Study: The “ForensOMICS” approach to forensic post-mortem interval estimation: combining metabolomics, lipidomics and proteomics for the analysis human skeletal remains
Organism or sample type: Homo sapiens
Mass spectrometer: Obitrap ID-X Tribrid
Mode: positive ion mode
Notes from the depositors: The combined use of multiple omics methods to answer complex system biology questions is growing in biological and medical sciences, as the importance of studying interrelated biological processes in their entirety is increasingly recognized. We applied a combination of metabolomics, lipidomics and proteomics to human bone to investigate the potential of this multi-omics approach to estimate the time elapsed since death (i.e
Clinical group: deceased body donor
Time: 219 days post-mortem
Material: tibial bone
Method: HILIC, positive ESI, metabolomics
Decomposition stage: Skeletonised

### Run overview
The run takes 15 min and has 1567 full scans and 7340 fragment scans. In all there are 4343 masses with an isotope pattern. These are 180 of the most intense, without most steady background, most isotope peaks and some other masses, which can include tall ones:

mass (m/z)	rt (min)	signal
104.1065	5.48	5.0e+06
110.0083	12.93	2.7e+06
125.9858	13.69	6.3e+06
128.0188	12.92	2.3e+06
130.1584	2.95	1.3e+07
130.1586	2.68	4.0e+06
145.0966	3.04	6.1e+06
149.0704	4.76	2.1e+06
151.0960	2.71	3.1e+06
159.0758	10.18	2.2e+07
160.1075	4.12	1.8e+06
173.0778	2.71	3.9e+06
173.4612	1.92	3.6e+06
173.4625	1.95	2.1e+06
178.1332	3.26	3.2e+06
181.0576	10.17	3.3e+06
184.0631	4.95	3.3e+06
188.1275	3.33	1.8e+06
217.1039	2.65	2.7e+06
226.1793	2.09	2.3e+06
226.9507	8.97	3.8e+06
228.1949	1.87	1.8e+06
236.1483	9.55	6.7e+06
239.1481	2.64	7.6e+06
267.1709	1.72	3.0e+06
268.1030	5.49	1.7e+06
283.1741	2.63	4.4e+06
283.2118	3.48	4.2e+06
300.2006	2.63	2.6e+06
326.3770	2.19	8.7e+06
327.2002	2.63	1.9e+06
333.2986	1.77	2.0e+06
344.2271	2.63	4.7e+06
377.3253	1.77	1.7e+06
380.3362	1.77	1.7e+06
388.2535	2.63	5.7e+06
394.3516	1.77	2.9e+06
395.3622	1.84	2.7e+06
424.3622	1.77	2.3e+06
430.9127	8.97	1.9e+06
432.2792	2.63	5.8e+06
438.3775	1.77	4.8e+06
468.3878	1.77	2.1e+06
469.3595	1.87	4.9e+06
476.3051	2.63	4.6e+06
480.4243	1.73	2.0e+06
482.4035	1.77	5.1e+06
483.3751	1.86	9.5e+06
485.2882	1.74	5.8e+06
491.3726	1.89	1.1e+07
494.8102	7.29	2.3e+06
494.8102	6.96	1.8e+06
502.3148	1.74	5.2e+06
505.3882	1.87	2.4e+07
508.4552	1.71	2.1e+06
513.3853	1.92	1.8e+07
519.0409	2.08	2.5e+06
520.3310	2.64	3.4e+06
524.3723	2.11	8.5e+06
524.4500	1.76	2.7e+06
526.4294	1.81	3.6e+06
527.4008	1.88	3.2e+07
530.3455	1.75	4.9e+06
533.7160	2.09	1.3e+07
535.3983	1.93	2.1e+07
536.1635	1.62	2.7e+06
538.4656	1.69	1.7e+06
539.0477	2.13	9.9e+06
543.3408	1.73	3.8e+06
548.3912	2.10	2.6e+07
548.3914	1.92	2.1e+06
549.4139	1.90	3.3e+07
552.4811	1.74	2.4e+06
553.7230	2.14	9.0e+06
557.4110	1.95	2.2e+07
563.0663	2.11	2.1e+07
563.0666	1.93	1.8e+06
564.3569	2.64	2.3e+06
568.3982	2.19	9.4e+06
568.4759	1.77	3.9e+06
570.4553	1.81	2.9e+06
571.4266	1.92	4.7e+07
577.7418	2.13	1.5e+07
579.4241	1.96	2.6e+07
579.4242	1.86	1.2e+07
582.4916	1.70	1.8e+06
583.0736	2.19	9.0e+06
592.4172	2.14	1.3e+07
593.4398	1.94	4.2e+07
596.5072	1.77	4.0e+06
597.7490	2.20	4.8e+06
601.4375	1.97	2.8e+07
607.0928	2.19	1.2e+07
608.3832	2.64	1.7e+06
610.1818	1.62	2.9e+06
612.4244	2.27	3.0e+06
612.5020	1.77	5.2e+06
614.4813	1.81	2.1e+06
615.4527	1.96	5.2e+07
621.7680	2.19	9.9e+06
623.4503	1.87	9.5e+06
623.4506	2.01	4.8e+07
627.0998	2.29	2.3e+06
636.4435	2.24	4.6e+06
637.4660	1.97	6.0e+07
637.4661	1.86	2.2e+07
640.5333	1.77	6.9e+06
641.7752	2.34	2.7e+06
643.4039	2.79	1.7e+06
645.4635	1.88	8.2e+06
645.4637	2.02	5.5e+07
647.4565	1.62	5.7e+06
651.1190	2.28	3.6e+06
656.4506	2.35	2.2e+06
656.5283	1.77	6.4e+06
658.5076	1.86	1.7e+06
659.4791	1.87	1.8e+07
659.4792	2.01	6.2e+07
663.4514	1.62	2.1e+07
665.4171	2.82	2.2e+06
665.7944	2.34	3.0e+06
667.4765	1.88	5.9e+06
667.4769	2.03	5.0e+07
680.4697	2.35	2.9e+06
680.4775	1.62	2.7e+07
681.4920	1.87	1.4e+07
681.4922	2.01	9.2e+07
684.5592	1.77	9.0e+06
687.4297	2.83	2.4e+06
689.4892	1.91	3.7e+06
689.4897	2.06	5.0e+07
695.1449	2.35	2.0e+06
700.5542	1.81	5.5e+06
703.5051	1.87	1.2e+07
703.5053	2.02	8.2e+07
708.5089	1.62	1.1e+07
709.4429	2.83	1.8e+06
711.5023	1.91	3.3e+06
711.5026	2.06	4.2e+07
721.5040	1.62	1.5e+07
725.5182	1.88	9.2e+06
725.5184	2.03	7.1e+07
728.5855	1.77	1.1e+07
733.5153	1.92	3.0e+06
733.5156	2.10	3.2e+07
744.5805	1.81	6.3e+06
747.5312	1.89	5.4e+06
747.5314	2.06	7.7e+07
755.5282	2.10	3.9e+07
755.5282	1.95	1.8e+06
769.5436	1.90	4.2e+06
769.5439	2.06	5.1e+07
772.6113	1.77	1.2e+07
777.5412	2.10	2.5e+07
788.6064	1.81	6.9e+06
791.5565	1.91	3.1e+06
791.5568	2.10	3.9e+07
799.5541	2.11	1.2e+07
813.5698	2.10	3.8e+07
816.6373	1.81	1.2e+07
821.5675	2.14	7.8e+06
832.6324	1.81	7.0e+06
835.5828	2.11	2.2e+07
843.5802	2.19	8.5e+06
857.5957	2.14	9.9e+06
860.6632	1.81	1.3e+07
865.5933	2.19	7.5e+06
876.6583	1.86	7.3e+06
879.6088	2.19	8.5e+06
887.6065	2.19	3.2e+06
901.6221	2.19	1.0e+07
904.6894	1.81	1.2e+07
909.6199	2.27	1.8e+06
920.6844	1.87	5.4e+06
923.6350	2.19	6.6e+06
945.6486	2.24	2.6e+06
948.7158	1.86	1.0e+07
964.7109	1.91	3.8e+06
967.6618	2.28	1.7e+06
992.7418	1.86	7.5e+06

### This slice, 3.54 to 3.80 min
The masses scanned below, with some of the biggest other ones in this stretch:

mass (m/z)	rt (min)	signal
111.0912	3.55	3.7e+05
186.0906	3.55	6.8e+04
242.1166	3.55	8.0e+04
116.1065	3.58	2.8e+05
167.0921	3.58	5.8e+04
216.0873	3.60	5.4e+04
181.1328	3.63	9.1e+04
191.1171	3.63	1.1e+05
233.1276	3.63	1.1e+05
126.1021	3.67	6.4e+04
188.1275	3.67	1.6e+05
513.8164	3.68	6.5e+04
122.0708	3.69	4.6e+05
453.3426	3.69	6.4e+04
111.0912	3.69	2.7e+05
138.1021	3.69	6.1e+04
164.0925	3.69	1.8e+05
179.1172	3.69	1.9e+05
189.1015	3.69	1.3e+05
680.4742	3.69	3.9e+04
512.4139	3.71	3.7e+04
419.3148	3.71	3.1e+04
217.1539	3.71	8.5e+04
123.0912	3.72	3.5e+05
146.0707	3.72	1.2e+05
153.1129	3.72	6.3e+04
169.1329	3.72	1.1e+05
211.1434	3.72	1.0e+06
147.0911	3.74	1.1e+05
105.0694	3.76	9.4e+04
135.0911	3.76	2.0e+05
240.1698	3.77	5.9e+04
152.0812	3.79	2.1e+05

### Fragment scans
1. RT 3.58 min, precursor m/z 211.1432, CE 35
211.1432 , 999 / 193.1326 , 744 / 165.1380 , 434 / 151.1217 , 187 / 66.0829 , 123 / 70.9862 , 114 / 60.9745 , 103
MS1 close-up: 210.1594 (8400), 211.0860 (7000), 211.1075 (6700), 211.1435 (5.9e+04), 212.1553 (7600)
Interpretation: The ion is C11H19N2O2+. (p = 1.00)

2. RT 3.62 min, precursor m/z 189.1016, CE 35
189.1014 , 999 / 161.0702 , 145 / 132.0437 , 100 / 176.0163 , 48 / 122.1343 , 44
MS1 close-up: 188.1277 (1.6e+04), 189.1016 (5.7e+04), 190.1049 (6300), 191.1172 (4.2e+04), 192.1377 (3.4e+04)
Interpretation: Assigned ions: 161.0702 C9H9N2O+, 132.0437 C8H6NO+. C11H13N2O+; most likely C11H12N2O as [M+H]+. No structure assigned. (p = 0.78).
Candidates, with the chance of each: 1-(azetidin-1-yl)-3H-indol-2-one, O=C1Cc2ccccc2N1N1CCC1 as [M+H]+ 7%; 4-ethoxy-2-methylcinnolin-2-ium, CCOc1c[n+](C)nc2ccccc12 as [M]+ 3%; not listed 90%

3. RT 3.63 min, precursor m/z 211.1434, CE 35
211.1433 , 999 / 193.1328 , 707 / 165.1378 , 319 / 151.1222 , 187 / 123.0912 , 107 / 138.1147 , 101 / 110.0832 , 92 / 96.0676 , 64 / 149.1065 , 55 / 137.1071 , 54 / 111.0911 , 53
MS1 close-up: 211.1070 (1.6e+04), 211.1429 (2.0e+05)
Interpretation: Fragments: 193.1328 C11H17N2O+, 165.1378 C10H17N2+, 151.1222 C9H15N2+. C11H19N2O2+; most likely C11H18N2O2 as [M+H]+. No structure assigned. (p = 0.96)

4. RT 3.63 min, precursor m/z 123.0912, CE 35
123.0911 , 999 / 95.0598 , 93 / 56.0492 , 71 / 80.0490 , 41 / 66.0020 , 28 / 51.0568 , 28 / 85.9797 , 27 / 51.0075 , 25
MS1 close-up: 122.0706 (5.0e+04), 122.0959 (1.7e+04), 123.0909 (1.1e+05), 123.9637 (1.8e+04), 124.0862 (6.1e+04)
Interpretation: Appears at about the same time as scan 3, which has this ion among its fragments, so it may be a piece broken off in the ion source. Without that clue: Assigned ions: 95.0598 C5H7N2+, 80.0490 C5H6N+, 56.0492 C3H6N+. C7H11N2+; most likely C7H10N2 as [M+H]+. No structure assigned. (p = 0.97).
Candidates for C7H10N2 [M+H]+, with the chance of each: 2-ethyl-5-methylpyrazine, CCc1cnc(C)cn1 43%; 1-ethyl-1,4-diazepine, CCN1C=CC=NC=C1 6%; 1-ethyl-6-methylidenepyrimidine, C=C1C=CN=CN1CC 3%; not listed 48%

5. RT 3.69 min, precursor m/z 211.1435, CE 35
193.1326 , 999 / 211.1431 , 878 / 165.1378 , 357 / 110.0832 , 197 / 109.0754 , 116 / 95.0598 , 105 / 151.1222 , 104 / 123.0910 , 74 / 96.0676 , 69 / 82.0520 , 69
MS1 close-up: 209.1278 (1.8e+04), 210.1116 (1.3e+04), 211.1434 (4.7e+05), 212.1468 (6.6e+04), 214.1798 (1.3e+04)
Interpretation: Assigned product ions: 193.1326 C11H17N2O+, 165.1378 C10H17N2+, 109.0754 C6H9N2+. C11H19N2O2+; most likely C11H18N2O2 as [M+H]+. No structure assigned. (p = 0.99)

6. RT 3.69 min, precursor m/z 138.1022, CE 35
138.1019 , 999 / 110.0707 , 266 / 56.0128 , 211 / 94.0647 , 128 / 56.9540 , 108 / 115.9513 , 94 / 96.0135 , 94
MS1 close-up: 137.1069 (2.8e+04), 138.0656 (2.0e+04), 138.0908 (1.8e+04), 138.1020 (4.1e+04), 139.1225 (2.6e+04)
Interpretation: Assigned ions: 110.0707 C5H8N3+, 94.0647 C6H8N+. Best ion formula, uncertain: C7H12N3+.

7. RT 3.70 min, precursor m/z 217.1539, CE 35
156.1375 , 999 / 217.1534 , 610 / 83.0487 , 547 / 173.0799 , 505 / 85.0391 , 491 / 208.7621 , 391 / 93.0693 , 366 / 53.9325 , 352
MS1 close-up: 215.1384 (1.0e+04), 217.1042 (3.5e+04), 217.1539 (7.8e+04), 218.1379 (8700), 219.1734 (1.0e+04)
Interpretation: The ion is C10H21N2O3+. A better scan would help confirm this. (p = 0.95)

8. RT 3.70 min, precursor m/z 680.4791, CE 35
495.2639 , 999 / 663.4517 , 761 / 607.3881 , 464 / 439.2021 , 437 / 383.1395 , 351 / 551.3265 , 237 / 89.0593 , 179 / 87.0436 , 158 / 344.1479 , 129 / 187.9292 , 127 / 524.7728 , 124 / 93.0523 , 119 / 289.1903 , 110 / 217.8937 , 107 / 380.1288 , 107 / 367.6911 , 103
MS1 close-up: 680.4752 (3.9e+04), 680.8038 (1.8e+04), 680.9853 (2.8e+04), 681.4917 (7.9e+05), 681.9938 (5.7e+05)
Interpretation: Assigned product ions: 663.4517 C42H64O4P+, 607.3881 C38H56O4P+, 551.3265 C34H48O4P+, 495.2639 C30H40O4P+, 439.2021 C26H32O4P+, 383.1395 C22H24O4P+. C42H67NO4P+; most likely C42H63O4P as [M+NH4]+. No structure assigned. (p = 0.85) The spectrum may be mixed.

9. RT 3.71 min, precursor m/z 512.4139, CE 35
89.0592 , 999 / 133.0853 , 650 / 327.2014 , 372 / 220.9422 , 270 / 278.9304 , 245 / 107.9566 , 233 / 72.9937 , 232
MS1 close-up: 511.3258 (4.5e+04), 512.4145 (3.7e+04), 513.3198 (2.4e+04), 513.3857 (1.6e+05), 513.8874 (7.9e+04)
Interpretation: C26H58NO8+; most likely C26H54O8 as [M+NH4]+. No structure assigned. A better scan would help confirm this. (p = 0.92) The spectrum may be mixed.
Candidates for C26H54O8 [M+NH4]+, with the chance of each: Dodecylheptaglycol, CCCCCCCCCCCCOCCOCCOCCOCCOCCOCCOCCO 35%; not listed 65%

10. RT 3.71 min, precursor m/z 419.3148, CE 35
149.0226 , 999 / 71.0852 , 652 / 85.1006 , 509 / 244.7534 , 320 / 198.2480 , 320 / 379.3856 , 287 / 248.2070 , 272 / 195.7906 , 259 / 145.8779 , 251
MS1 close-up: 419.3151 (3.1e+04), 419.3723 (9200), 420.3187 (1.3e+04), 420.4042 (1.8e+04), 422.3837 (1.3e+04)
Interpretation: Fragments: 149.0226 C8H5O3+, 85.1006 C6H13+, 71.0852 C5H11+. [M+H]+ of C26H42O4; best candidate, uncertain: Maxacalcitol, C=C1C(=CC=C2CCCC3(C)C2CCC3C(C)OCCC(C)(C)O)CC(O)CC1O. (p = 0.61).
Candidates for C26H42O4 [M+H]+, with the chance of each: Maxacalcitol, C=C1C(=CC=C2CCCC3(C)C2CCC3C(C)OCCC(C)(C)O)CC(O)CC1O 61%; Octyl decyl phthalate, CCCCCCCCCCOC(=O)c1ccccc1C(=O)OCCCCCCCC 3%; not listed 36%

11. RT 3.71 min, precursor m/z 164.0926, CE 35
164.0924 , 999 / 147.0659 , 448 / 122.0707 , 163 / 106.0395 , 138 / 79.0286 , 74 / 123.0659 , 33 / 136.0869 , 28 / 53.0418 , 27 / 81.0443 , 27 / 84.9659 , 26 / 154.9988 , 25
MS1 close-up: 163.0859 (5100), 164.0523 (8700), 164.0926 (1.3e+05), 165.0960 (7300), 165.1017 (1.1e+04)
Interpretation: Fragments: 147.0659 C7H7N4+, 122.0707 C6H8N3+, 106.0395 C5H4N3+. The ion is C7H10N5+. (p = 1.00)

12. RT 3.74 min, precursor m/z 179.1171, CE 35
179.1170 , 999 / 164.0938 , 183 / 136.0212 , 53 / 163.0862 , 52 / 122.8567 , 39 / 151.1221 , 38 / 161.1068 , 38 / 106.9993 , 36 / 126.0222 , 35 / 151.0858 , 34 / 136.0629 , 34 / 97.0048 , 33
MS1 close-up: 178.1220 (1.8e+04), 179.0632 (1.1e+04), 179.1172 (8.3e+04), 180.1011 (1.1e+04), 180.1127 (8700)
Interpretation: Peaks explained: 163.0862 C9H11N2O+, 161.1068 C10H13N2+, 151.1221 C9H15N2+, 151.0858 C8H11N2O+. The ion is C10H15N2O+. (p = 0.93)

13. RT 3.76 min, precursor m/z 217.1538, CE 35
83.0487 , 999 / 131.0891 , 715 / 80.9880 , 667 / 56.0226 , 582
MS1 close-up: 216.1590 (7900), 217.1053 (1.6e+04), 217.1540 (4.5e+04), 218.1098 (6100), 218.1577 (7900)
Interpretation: The ion is C10H21N2O3+. A better scan would help confirm this.

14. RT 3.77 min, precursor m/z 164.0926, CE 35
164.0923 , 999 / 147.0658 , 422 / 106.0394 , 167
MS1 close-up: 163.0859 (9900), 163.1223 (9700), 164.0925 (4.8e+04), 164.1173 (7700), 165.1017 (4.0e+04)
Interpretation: C7H10N5+; most likely C7H9N5 as [M+H]+. No structure assigned. A better scan would help confirm this. (p = 0.93)

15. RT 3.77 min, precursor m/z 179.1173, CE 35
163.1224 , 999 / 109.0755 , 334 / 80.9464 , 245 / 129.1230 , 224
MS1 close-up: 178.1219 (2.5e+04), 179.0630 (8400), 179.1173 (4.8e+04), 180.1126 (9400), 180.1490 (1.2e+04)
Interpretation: Best ion formula, uncertain: C10H15N2O+.

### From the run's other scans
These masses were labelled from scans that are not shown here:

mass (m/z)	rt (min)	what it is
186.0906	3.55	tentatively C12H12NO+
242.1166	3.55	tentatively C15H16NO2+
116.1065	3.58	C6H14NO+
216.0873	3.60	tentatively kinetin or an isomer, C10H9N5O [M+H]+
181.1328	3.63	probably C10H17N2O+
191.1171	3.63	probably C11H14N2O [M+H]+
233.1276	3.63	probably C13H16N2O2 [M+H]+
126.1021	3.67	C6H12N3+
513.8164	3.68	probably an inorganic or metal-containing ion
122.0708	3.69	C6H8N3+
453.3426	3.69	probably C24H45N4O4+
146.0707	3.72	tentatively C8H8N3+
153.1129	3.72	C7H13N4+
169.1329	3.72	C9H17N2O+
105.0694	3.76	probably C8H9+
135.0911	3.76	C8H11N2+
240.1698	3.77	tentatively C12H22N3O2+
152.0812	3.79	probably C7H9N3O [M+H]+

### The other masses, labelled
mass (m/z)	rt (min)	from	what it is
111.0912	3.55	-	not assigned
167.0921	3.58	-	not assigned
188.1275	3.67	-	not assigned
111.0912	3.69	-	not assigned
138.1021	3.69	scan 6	tentatively C7H12N3+
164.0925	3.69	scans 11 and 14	probably C7H9N5 [M+H]+
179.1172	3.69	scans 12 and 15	C10H15N2O+
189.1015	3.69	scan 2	probably C11H12N2O [M+H]+
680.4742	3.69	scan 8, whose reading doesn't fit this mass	not assigned
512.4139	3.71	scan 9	probably C26H54O8 [M+NH4]+ (the spectrum may be mixed)
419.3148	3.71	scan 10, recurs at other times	tentatively Maxacalcitol, C26H42O4 [M+H]+ (perhaps background, or a peak's tail)
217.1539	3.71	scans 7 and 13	probably C10H21N2O3+
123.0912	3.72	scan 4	probably C7H10N2 [M+H]+
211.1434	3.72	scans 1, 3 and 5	probably C11H18N2O2 [M+H]+
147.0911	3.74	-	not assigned